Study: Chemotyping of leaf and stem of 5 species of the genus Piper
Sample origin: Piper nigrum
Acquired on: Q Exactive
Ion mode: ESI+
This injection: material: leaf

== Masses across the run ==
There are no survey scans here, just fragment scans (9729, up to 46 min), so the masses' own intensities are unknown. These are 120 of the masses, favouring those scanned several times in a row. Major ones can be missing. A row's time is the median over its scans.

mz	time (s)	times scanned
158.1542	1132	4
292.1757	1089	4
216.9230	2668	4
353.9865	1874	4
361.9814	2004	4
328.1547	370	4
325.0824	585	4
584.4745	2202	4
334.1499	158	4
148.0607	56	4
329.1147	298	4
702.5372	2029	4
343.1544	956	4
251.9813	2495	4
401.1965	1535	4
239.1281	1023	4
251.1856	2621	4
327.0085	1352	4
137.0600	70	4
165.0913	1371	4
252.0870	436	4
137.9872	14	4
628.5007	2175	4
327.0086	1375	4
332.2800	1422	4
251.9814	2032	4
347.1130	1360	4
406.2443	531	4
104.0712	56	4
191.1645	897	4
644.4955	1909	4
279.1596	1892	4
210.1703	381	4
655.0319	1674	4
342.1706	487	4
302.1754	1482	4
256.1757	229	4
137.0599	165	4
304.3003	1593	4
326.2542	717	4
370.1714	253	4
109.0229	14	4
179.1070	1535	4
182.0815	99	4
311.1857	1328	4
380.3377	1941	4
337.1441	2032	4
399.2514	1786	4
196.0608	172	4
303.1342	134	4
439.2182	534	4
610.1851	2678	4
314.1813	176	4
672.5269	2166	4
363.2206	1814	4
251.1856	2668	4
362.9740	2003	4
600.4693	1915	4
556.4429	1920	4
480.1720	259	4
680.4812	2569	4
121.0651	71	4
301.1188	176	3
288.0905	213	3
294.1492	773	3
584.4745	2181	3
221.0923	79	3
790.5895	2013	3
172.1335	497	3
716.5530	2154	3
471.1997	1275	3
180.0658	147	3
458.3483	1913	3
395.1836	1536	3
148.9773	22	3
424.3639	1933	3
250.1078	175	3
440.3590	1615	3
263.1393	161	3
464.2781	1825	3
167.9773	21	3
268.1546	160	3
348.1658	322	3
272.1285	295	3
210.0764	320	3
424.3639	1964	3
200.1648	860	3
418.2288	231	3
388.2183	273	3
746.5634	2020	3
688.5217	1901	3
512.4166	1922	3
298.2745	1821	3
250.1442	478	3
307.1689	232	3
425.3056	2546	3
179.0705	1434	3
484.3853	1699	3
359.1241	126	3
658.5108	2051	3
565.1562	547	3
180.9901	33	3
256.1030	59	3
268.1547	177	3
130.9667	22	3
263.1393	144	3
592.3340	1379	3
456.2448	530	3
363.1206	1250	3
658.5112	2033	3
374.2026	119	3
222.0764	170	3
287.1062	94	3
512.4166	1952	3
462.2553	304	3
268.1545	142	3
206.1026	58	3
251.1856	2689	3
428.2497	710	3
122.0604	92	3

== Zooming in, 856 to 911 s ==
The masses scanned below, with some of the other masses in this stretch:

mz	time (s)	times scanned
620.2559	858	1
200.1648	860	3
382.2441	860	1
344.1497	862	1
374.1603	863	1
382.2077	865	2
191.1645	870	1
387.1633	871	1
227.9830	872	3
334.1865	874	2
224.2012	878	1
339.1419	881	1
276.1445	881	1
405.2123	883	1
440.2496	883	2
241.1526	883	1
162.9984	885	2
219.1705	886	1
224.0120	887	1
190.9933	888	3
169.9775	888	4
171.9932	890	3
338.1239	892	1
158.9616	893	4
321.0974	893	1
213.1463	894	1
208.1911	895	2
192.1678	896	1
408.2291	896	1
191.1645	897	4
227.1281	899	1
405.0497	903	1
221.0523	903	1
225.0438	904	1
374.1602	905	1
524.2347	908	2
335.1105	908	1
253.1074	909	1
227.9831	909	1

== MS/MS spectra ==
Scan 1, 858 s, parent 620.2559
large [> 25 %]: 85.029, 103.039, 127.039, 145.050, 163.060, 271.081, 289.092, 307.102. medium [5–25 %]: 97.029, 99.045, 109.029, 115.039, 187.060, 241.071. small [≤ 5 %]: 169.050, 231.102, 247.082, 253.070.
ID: Ion C27H42NO15+, likely [M+NH4]+ of C27H38O15; structure open. Estimated probability 0.98.
Peaks:
- 85.029: C4H5O2+
- 97.029: C5H5O2+
- 99.045: C5H7O2+
- 103.039: C4H7O3+
- 109.029: C6H5O2+
- 115.039: C5H7O3+
- 127.039: C6H7O3+
- 145.050: C6H9O4+
- 163.060: C6H11O5+
- 187.060: C8H11O5+
- 241.071: C11H13O6+
- 271.081: C12H15O7+
- 289.092: C12H17O8+
- 307.102: C12H19O9+

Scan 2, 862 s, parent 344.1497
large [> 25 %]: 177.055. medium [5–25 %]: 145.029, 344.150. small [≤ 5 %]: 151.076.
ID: Composition C19H22NO5+; not identified further. Estimated probability 1.00.
Peaks:
- 145.029: C9H5O2+
- 177.055: C10H9O3+
- 344.150: C19H22NO5+ precursor

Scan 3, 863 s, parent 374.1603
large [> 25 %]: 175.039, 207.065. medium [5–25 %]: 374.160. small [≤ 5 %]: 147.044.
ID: Composition C20H24NO6+; not identified further. Estimated probability 1.00. Class: Cinnamic acids and derivatives.
Peaks:
- 147.044: C9H7O2+
- 175.039: C10H7O3+
- 207.065: C11H11O4+
- 374.160: C20H24NO6+ precursor

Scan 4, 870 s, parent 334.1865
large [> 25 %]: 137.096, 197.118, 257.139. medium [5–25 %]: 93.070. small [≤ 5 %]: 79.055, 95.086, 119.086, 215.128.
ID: Composition C15H28NO7+; not identified further. Estimated probability 1.00.
Peaks:
- 79.055: C6H7+
- 93.070: C7H9+
- 137.096: C9H13O+
- 197.118: C11H17O3+
- 257.139: C13H21O5+ loss of C2H7NO2

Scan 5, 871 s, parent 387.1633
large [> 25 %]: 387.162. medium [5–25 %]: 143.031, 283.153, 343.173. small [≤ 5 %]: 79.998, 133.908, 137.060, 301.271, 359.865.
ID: Ion C16H28NaO9+, likely [M+Na]+ of C16H28O9; structure open. This ion alone may not settle the call. Estimated probability 0.93.
Peaks:
- 137.060: C8H9O2+
- 143.031: C4H8NaO4+
- 283.153: C13H24NaO5+
- 343.173: C15H28NaO7+ loss of CO2
- 387.162: C16H28NaO9+ precursor

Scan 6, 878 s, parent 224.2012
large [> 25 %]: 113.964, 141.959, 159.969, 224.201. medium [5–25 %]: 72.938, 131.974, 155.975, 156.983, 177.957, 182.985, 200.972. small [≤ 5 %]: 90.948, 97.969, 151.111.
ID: Likely inorganic or metal-containing ion. Estimated probability 0.80.

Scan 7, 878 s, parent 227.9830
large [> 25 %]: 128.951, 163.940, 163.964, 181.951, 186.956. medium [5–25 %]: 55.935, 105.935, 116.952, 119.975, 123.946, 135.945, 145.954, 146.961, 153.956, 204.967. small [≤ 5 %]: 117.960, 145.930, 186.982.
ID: Likely inorganic or metal-containing ion. Estimated probability 0.80.

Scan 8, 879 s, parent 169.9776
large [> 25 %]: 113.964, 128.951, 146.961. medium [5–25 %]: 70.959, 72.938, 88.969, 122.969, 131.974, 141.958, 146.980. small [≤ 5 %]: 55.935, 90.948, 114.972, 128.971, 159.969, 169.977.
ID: Likely inorganic or metal-containing ion. Estimated probability 0.80.

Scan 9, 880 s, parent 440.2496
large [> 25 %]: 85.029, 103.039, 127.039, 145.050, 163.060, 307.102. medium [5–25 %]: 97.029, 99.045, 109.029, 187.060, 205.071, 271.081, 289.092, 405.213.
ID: Ion C19H38NO10+, likely [M+NH4]+ of C19H34O10; structure open. Estimated probability 0.98.
Peaks:
- 85.029: C4H5O2+
- 97.029: C5H5O2+
- 99.045: C5H7O2+
- 103.039: C4H7O3+
- 109.029: C6H5O2+
- 127.039: C6H7O3+
- 145.050: C6H9O4+
- 163.060: C6H11O5+
- 187.060: C8H11O5+
- 205.071: C8H13O6+
- 405.213: C19H33O9+ loss of H2O + NH3

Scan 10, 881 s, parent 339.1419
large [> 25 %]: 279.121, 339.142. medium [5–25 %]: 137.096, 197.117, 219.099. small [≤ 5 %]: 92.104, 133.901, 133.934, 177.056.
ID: Ion C15H24NaO7+, likely [M+Na]+ of C15H24O7; structure open. Estimated probability 0.98.
Possible structures for C15H24O7 [M+Na]+ (probability):
- CC(=O)OC1OC(C(C)C)C(C)C(OC(C)=O)C1OC(C)=O (0.12)
- CC(=O)OC(C)C1OC(OC(C)=O)C(OC(C)=O)C(C)C1C (0.11)
- (3,4-diacetyloxy-6-propan-2-yloxan-2-yl)methyl acetate, CC(=O)OCC1OC(C(C)C)CC(OC(C)=O)C1OC(C)=O (0.08)
- CC(=O)OC1C(C)OC(C(C)C)C(OC(C)=O)C1OC(C)=O (0.08)
- [(3R,4S,5S,6S)-4,5-diacetyloxy-6-butyloxan-3-yl] acetate, CCCCC1OCC(OC(C)=O)C(OC(C)=O)C1OC(C)=O (0.06)
- other (0.55)
Peaks:
- 137.096: C9H13O+
- 177.056: C10H9O3+
- 197.117: C11H17O3+
- 219.099: C11H16NaO3+
- 279.121: C13H20NaO5+ loss of C2H4O2
- 339.142: C15H24NaO7+ precursor

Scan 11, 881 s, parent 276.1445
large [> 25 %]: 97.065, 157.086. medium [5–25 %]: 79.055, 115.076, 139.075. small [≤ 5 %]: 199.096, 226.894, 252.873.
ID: Ion C12H22NO6+, likely [M+NH4]+ of C12H18O6; structure open. Estimated probability 0.97.
Peaks:
- 79.055: C6H7+
- 97.065: C6H9O+
- 115.076: C6H11O2+
- 139.075: C8H11O2+
- 157.086: C8H13O3+

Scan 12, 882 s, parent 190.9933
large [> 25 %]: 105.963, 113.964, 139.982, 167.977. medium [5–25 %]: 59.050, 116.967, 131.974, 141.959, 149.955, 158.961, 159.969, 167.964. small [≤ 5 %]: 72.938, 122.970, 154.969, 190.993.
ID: Likely inorganic or metal-containing ion. Estimated probability 0.80.

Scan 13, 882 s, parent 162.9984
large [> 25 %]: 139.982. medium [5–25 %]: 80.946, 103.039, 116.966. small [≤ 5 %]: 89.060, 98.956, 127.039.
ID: Likely inorganic or metal-containing ion. Estimated probability 0.80.

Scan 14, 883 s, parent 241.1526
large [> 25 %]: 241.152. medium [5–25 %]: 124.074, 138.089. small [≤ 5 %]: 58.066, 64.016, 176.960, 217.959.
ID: Ion C10H22N2NaO3+, likely [M+Na]+ of C10H22N2O3; structure open. This ion alone may not settle the call. Estimated probability 0.80.
Peaks:
- 58.066: C3H8N+
- 124.074: C5H11NNaO+
- 138.089: C6H13NNaO+
- 241.152: C10H22N2NaO3+ precursor

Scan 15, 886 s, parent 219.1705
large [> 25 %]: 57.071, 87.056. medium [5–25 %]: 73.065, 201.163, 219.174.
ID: Appears at about the same time as scan 14, and together they fit one molecule, C10H22N2O3, as [M+Na]+ there and [M+H]+ here. That would make the ion C10H23N2O3+.
Peaks:
- 57.071: C4H9+
- 73.065: C4H9O+
- 87.056: C3H7N2O+

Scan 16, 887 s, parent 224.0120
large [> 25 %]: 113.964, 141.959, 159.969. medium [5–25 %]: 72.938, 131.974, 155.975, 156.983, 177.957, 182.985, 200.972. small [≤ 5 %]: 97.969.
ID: Likely inorganic or metal-containing ion. Estimated probability 0.80.

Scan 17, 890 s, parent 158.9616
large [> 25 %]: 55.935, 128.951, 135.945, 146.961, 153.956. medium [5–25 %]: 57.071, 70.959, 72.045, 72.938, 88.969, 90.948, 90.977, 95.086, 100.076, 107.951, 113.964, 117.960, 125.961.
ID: Likely salt cluster ion. Estimated probability 0.80.

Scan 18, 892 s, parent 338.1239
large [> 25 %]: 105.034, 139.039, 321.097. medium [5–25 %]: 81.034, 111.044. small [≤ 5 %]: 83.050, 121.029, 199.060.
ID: Ion C16H20NO7+, likely [M+NH4]+ of C16H16O7; structure open. Estimated probability 0.99.
Possible structures for C16H16O7 [M+NH4]+ (probability):
- CC(=O)OC1C(O)C2C=CC1(COC(=O)c1ccccc1)OO2 (0.16)
- CC(=O)OC1C(O)C2OC2C2OC12COC(=O)c1ccccc1 (0.16)
- CC(=O)OC1C2OC2C2OC2(COC(=O)c2ccccc2)C1O (0.13)
- CC(=O)OC1C2CC3OC(O2)OC1C3OC(=O)c1ccccc1 (in silico) (0.05)
- CC(=O)OC1C2OCC(O2)C2OC21COC(=O)c1ccccc1 (in silico) (0.04)
- other (0.46)
Peaks:
- 81.034: C5H5O+
- 105.034: C7H5O+
- 111.044: C6H7O2+
- 139.039: C7H7O3+
- 199.060: C9H11O5+
- 321.097: C16H17O7+ loss of NH3

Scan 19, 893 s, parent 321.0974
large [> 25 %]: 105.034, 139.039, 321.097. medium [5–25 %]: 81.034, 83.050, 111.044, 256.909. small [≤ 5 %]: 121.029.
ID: Elutes with scan 18, and the two masses fit one molecule, C16H16O7, as [M+NH4]+ there and [M+H]+ here. So this ion is probably C16H17O7+.
Peaks:
- 81.034: C5H5O+
- 83.050: C5H7O+
- 105.034: C7H5O+
- 111.044: C6H7O2+
- 139.039: C7H7O3+
- 321.097: C16H17O7+ precursor

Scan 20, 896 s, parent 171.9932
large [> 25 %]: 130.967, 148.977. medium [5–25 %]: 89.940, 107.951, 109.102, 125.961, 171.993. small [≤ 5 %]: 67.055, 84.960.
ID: Likely inorganic or metal-containing ion. Estimated probability 0.80.

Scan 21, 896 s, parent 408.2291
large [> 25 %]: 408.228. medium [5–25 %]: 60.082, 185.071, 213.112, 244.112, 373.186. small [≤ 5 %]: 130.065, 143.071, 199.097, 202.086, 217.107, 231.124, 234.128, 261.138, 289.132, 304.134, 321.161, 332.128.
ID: Fragments with one fitting formula: 143.071 C7H11O3+, 130.065 C9H8N+.

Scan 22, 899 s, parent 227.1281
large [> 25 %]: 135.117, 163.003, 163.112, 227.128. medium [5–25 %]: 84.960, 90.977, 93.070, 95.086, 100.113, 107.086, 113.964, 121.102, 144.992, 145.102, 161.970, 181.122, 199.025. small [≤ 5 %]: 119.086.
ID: Ion C12H19O4+, likely [M+H]+ of C12H18O4; structure open. Estimated probability 0.77.
Peaks:
- 93.070: C7H9+
- 95.086: C7H11+
- 107.086: C8H11+
- 119.086: C9H11+
- 121.102: C9H13+
- 135.117: C10H15+ loss of C2H4O4
- 145.102: C11H13+
- 163.112: C11H15O+ loss of CH2O2 + H2O
- 181.122: C11H17O2+ loss of CH2O2
- 227.128: C12H19O4+ precursor

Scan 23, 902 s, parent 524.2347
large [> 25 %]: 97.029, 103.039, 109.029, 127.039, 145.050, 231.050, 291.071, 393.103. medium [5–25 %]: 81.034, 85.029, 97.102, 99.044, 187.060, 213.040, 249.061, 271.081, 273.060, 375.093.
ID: Ion C22H38NO13+, likely [M+NH4]+ of C22H34O13; structure open. Estimated probability 0.99. Class: Saccharolipids.
Peaks:
- 81.034: C5H5O+
- 85.029: C4H5O2+
- 97.029: C5H5O2+
- 97.102: C7H13+
- 99.044: C5H7O2+
- 103.039: C4H7O3+
- 109.029: C6H5O2+
- 127.039: C6H7O3+
- 145.050: C6H9O4+
- 187.060: C8H11O5+
- 213.040: C9H9O6+
- 231.050: C9H11O7+
- 249.061: C9H13O8+
- 271.081: C12H15O7+
- 291.071: C11H15O9+
- 393.103: C15H21O12+

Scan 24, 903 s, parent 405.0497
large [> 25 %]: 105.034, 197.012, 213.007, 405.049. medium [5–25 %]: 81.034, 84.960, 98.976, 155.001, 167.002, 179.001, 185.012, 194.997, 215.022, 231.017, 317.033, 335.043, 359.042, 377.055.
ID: Precursor loses CO to 377.055.

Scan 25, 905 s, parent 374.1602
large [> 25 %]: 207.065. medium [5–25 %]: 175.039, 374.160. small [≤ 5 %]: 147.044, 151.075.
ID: Composition C20H24NO6+; not identified further. Estimated probability 1.00.
Peaks:
- 151.075: C9H11O2+
- 175.039: C10H7O3+
- 207.065: C11H11O4+
- 374.160: C20H24NO6+ precursor

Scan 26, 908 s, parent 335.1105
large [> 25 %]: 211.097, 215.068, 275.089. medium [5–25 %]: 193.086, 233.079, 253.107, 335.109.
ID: Ion C15H20NaO7+, likely [M+Na]+ of C15H20O7; structure open. Estimated probability 0.98.
Possible structures for C15H20O7 [M+Na]+ (probability):
- [2-acetyloxy-2-(3,4,5-trimethoxyphenyl)ethyl] acetate, COc1cc(C(COC(C)=O)OC(C)=O)cc(OC)c1OC (0.45)
- COc1cc(O)c(C(OC(C)=O)C(C)OC(C)=O)cc1OC (in silico) (0.05)
- COC(=O)C1=COC(OC(C)=O)C2C(C)CC(OC(C)=O)C12 (0.05)
- other (0.45)
Peaks:
- 193.086: C11H13O3+
- 211.097: C11H15O4+
- 215.068: C11H12NaO3+
- 233.079: C11H14NaO4+
- 253.107: C13H17O5+ loss of C2H3NaO2
- 275.089: C13H16NaO5+ loss of C2H4O2
- 335.109: C15H20NaO7+ precursor

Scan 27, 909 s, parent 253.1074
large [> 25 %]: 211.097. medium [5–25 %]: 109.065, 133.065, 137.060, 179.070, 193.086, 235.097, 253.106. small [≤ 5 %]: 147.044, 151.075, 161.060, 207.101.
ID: Ion C13H17O5+, likely [M+H]+ of C13H16O5; structure open. Estimated probability 0.85.
Peaks:
- 109.065: C7H9O+
- 133.065: C9H9O+
- 137.060: C8H9O2+
- 151.075: C9H11O2+
- 161.060: C10H9O2+ loss of C3H8O3
- 179.070: C10H11O3+ loss of C3H6O2
- 193.086: C11H13O3+ loss of C2H4O2
- 211.097: C11H15O4+ loss of C2H2O
- 235.097: C13H15O4+ loss of H2O
- 253.106: C13H17O5+ precursor

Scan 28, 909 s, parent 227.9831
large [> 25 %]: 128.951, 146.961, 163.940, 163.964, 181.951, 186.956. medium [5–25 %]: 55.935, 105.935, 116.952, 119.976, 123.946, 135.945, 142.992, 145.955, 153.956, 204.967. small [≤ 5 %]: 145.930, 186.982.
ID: Likely inorganic or metal-containing ion. Estimated probability 0.80.

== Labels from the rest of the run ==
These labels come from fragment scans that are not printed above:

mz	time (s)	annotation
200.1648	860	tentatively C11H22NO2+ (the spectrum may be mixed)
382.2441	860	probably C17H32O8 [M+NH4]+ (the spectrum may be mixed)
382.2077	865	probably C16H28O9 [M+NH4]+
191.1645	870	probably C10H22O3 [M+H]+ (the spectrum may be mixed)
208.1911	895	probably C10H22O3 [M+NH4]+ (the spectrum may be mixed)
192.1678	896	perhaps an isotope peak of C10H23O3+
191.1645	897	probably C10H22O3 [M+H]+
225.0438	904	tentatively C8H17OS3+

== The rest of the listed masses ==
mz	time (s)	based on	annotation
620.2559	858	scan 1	probably C27H38O15 [M+NH4]+
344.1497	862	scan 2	C19H22NO5+
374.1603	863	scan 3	C20H24NO6+
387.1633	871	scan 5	probably C16H28O9 [M+Na]+
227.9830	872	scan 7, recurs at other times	probably an inorganic or metal-containing ion (perhaps background, or a peak's tail)
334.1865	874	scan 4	C15H28NO7+
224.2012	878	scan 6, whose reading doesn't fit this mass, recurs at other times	unknown (perhaps background, or a peak's tail)
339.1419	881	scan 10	probably C15H24O7 [M+Na]+
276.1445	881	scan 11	probably C12H18O6 [M+NH4]+
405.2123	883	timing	probably [M+H-H2O]+ of the molecule that gives 440.2496 (C19H34O10)
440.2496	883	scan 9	probably C19H34O10 [M+NH4]+
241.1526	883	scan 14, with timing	probably [M+Na]+ of the molecule that gives 219.1705 (C10H22N2O3)
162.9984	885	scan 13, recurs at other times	probably an inorganic or metal-containing ion (perhaps background, or a peak's tail)
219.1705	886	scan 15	probably C10H22N2O3 [M+H]+
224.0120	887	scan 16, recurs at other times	probably an inorganic or metal-containing ion (perhaps background, or a peak's tail)
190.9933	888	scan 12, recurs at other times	probably an inorganic or metal-containing ion (perhaps background, or a peak's tail)
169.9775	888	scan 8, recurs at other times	probably an inorganic or metal-containing ion (perhaps background, or a peak's tail)
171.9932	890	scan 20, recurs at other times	probably an inorganic or metal-containing ion (perhaps background, or a peak's tail)
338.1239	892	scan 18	probably C16H16O7 [M+NH4]+
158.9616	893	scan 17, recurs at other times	probably a salt cluster ion (perhaps background, or a peak's tail)
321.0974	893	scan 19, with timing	probably [M+H]+ of the molecule that gives 338.1239 (C16H16O7)
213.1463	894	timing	probably [M+Na]+ of the molecule that gives 191.1645 (C10H22O3)
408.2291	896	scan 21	unknown
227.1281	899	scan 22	probably C12H18O4 [M+H]+
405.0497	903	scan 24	unknown
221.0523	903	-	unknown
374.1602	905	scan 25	C20H24NO6+
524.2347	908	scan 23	probably C22H34O13 [M+NH4]+
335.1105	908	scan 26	probably C15H20O7 [M+Na]+
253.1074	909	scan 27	probably C13H16O5 [M+H]+
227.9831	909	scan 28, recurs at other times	probably an inorganic or metal-containing ion (perhaps background, or a peak's tail)

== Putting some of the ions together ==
- At 883 s, 2 masses probably come from one molecule, C19H34O10: 440.2496 [M+NH4]+ and 405.2123 [M+H-H2O]+.
- At 886 s, 2 masses probably come from one molecule, C10H22N2O3: 219.1705 [M+H]+ and 241.1526 [M+Na]+.
- At 892 s, 2 masses probably come from one molecule, C16H16O7: 338.1239 [M+NH4]+ and 321.0974 [M+H]+.
- At 897 s, 2 masses probably come from one molecule, C10H22O3: 191.1645 [M+H]+ and 213.1463 [M+Na]+.